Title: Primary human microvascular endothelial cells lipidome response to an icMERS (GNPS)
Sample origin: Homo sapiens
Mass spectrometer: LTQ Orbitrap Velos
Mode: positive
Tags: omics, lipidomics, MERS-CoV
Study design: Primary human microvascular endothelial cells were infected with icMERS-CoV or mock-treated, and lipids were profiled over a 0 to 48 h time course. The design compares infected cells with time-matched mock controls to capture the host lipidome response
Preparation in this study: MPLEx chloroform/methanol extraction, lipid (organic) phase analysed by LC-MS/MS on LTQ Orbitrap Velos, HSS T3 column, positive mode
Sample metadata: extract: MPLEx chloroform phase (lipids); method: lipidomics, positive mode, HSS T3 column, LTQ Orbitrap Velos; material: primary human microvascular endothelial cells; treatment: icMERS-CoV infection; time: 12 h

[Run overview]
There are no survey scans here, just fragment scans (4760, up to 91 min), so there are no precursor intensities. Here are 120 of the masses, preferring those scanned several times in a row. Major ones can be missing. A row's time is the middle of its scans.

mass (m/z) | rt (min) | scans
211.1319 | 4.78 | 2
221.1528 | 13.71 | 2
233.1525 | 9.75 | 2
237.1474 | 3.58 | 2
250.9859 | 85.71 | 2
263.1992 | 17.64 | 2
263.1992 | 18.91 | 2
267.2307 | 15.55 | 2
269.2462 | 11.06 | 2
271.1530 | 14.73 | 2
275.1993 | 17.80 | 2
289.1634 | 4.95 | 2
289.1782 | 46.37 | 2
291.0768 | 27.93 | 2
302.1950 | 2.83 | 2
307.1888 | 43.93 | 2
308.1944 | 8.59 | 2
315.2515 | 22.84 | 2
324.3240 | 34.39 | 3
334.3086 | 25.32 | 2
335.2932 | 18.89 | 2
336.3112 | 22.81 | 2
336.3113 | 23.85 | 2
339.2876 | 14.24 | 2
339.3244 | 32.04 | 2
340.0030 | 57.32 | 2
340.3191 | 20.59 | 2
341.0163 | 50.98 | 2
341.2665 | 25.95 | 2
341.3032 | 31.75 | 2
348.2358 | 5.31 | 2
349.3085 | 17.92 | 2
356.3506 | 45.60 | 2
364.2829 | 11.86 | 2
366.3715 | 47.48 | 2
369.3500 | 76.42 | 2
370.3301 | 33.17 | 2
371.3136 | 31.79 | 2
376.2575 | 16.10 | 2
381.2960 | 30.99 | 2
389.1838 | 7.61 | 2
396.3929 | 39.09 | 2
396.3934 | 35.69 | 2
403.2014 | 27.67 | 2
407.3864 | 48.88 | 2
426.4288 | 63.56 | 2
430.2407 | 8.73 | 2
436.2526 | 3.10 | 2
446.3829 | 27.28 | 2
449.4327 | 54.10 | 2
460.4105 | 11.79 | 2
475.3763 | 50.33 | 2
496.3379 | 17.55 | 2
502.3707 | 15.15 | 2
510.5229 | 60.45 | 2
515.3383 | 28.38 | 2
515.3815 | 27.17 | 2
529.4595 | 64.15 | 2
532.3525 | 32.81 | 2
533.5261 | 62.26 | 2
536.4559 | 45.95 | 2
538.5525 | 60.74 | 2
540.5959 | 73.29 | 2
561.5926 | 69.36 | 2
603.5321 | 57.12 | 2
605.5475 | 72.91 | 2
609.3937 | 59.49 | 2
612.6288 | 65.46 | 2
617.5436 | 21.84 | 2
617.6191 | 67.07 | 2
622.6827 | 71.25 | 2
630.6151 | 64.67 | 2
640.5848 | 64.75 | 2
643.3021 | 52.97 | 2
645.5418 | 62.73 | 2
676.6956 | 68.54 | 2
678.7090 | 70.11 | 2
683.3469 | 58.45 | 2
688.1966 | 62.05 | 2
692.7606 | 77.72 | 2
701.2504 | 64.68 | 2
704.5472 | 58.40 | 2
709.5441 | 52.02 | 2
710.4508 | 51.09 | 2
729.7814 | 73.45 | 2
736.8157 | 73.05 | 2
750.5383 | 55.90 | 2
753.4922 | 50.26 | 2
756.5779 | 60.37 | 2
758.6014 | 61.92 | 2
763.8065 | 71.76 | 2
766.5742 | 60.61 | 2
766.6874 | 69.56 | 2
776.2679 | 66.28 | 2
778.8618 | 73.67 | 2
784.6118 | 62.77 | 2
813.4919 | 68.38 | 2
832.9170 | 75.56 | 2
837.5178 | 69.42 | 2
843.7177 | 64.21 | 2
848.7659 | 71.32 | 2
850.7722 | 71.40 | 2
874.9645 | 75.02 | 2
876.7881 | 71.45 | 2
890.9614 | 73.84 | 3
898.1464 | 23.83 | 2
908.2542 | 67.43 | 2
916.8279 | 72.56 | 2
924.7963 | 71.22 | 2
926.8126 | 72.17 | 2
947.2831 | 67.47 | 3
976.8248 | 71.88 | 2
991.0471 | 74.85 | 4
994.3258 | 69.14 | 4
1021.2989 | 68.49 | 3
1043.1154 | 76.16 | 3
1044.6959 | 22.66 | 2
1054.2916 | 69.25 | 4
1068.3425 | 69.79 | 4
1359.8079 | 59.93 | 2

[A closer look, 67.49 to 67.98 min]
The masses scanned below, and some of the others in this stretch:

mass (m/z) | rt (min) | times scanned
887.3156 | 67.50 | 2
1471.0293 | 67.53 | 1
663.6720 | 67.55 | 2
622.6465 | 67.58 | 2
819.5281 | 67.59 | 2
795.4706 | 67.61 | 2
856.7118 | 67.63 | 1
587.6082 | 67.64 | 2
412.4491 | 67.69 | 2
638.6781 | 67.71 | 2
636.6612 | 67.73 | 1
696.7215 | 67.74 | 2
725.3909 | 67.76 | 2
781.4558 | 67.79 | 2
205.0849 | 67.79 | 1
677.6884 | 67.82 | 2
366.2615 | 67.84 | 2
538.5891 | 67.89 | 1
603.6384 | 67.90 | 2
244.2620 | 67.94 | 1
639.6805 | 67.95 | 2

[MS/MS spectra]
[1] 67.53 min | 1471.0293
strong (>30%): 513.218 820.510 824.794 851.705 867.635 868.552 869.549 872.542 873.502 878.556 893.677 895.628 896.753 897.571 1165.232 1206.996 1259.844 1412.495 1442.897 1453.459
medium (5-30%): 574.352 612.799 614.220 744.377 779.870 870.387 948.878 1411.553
Tentative composition C81H150NO17P2+. Much of the strong signal is not assigned to this ion.

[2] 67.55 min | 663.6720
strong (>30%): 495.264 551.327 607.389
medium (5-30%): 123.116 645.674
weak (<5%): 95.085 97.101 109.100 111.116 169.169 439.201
Tentative composition C43H87N2O2+. Another ion of the same compound would help confirm this.

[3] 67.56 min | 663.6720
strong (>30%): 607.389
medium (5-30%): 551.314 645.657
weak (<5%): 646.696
Tentative composition C43H87N2O2+. Another ion of the same compound would help confirm this.

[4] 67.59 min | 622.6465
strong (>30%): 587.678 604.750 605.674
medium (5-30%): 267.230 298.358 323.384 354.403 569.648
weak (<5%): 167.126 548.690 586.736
Composition C41H84NO2+; not identified further. A better scan would help confirm this. Much of the strong signal is not assigned to this ion.

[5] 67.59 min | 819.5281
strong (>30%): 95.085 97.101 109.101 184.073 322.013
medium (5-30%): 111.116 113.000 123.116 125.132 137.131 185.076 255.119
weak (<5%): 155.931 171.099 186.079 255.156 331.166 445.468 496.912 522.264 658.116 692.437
Fragments with one fitting formula: 137.131 C10H17+, 125.132 C9H17+, 123.116 C9H15+, 111.116 C8H15+, 109.101 C8H13+, 97.101 C7H13+, 95.085 C7H11+.

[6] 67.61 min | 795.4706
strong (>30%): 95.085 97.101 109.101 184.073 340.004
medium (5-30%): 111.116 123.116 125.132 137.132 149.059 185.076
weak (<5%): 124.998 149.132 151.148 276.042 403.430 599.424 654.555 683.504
Fragments with one fitting formula: 137.132 C10H17+, 125.132 C9H17+, 123.116 C9H15+, 111.116 C8H15+, 109.101 C8H13+, 97.101 C7H13+, 95.085 C7H11+.

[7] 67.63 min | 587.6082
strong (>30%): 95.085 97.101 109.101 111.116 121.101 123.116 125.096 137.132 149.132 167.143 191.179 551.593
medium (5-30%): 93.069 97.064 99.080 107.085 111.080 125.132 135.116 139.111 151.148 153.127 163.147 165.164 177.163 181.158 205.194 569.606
Tentative formulas, best first: C41H79O+, score 0.38. Fragments with one fitting formula: 165.164 C12H21+, 163.147 C12H19+, 153.127 C10H17O+, 151.148 C11H19+, 149.132 C11H17+, 137.132 C10H17+, 135.116 C10H15+, 125.132 C9H17+, 123.116 C9H15+, 121.101 C9H13+, 111.116 C8H15+, 109.101 C8H13+, 107.085 C8H11+, 97.101 C7H13+, 95.085 C7H11+, 93.069 C7H9+.

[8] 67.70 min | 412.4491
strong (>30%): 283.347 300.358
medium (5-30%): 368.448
Tentative composition C27H58NO+. Much of the strong signal is not assigned to this ion.

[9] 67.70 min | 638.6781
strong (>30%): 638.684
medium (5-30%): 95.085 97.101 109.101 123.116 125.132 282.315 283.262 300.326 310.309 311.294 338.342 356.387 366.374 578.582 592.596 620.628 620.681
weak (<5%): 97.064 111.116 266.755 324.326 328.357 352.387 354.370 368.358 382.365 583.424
Fragments with one fitting formula: 125.132 C9H17+, 123.116 C9H15+, 111.116 C8H15+, 109.101 C8H13+, 97.101 C7H13+, 95.085 C7H11+.

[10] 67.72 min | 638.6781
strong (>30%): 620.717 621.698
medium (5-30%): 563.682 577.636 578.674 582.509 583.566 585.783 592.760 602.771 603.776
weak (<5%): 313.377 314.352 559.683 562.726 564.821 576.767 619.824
Tentative composition C42H88NO2+. Much of the strong signal is not assigned to this ion.

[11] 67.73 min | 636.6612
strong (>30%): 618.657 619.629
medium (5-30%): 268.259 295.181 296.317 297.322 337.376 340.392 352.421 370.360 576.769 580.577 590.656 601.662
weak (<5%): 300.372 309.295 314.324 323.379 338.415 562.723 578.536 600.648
Tentative composition C42H86NO2+.

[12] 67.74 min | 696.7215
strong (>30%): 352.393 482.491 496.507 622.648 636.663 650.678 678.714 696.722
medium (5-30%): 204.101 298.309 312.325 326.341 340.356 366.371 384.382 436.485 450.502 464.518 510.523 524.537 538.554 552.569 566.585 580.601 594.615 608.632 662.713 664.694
Reads as inorganic or metal-containing ion.

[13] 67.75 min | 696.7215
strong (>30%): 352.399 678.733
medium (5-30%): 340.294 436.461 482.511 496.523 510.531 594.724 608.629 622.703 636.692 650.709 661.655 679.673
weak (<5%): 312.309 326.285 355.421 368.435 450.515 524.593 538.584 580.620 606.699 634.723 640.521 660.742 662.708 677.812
Reads as inorganic or metal-containing ion.

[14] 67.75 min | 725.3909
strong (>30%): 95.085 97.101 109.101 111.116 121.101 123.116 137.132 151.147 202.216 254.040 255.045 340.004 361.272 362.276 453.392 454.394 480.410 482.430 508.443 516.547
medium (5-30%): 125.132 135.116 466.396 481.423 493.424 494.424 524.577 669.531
Fragments with one fitting formula: 151.147 C11H19+, 137.132 C10H17+, 135.116 C10H15+, 125.132 C9H17+, 123.116 C9H15+, 121.101 C9H13+, 111.116 C8H15+, 109.101 C8H13+, 97.101 C7H13+, 95.085 C7H11+.

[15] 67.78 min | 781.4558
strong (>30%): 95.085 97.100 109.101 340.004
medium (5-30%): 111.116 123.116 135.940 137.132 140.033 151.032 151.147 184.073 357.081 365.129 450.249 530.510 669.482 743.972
Fragments with one fitting formula: 151.147 C11H19+, 140.033 C6H6NO3+, 137.132 C10H17+, 123.116 C9H15+, 111.116 C8H15+, 109.101 C8H13+, 97.100 C7H13+, 95.085 C7H11+.

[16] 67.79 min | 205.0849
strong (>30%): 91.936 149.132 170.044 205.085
Tentative composition C12H13O3+.

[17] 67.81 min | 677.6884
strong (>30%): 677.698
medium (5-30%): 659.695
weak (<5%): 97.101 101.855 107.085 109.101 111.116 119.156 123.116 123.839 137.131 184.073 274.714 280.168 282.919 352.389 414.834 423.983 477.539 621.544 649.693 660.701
Losses from the precursor: CO to 649.693. Fragments with one fitting formula: 137.131 C10H17+, 123.116 C9H15+, 111.116 C8H15+, 109.101 C8H13+, 107.085 C8H11+, 97.101 C7H13+.

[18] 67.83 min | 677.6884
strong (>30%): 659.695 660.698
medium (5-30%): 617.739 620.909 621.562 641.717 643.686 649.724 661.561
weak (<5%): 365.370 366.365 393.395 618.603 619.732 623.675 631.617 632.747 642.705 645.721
Reads as inorganic or metal-containing ion.

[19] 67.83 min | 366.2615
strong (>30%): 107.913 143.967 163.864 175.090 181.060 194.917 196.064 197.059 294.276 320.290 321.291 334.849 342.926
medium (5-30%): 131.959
Tentative composition C21H36NO4+. A better scan would help confirm this.

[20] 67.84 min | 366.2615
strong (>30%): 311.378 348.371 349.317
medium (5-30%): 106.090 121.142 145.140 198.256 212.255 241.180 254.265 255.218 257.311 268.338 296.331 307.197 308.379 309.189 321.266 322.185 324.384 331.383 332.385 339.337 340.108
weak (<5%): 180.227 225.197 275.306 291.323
Tentative composition C21H36NO4+. A better scan would help confirm this.

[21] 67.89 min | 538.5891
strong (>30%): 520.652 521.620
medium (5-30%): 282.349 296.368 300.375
Reads as inorganic or metal-containing ion.

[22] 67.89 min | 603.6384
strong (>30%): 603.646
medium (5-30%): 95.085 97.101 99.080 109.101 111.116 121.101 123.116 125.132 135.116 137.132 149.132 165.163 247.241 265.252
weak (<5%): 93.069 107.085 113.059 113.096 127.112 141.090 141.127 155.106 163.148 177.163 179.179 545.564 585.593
Tentative formulas, best first: C42H83O+, score 0.53. Top candidate: [M+H]+ of C42H82O. If C42H83O+: fragment formulas: 545.564 C38H73O+, 265.252 C18H33O+, 247.241 C18H31+, 179.179 C13H23+, 177.163 C13H21+, 165.163 C12H21+, 163.148 C12H19+, 149.132 C11H17+, 141.127 C9H17O+, 137.132 C10H17+, 135.116 C10H15+, 127.112 C8H15O+, 125.132 C9H17+, 123.116 C9H15+, 121.101 C9H13+, 113.096 C7H13O+, 111.116 C8H15+, 109.101 C8H13+, 107.085 C8H11+, 99.080 C6H11O+, 97.101 C7H13+, 95.085 C7H11+, 93.069 C7H9+.

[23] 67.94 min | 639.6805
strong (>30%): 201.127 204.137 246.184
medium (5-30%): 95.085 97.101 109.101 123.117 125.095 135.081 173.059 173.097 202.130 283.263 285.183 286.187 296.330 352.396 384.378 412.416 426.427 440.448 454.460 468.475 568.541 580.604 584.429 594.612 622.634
Fragments with one fitting formula: 135.081 C9H11O+, 123.117 C9H15+, 109.101 C8H13+, 97.101 C7H13+, 95.085 C7H11+.

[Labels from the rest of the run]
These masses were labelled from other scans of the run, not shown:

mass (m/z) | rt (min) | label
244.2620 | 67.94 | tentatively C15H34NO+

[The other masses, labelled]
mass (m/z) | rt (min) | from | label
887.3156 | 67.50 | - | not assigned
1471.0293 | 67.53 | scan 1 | tentatively C81H150NO17P2+ (the spectrum may be mixed)
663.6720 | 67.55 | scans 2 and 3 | tentatively C43H87N2O2+
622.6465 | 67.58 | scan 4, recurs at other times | probably C41H84NO2+ (the spectrum may be mixed) (perhaps background, or a peak's tail)
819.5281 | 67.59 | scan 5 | not assigned
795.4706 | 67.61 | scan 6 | not assigned
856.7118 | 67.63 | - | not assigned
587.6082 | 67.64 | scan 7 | not assigned
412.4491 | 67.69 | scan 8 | tentatively C27H58NO+ (the spectrum may be mixed)
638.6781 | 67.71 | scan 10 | tentatively C42H88NO2+ (the spectrum may be mixed)
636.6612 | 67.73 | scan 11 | tentatively C42H86NO2+
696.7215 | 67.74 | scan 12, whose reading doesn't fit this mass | not assigned
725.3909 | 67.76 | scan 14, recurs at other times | not assigned (perhaps background, or a peak's tail)
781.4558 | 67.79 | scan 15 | not assigned
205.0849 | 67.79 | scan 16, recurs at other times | tentatively C12H13O3+ (perhaps background, or a peak's tail)
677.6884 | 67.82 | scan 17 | not assigned
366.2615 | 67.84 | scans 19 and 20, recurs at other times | tentatively C21H36NO4+ (perhaps background, or a peak's tail)
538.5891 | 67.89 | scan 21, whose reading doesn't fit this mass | not assigned
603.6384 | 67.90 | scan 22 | not assigned
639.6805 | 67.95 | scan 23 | not assigned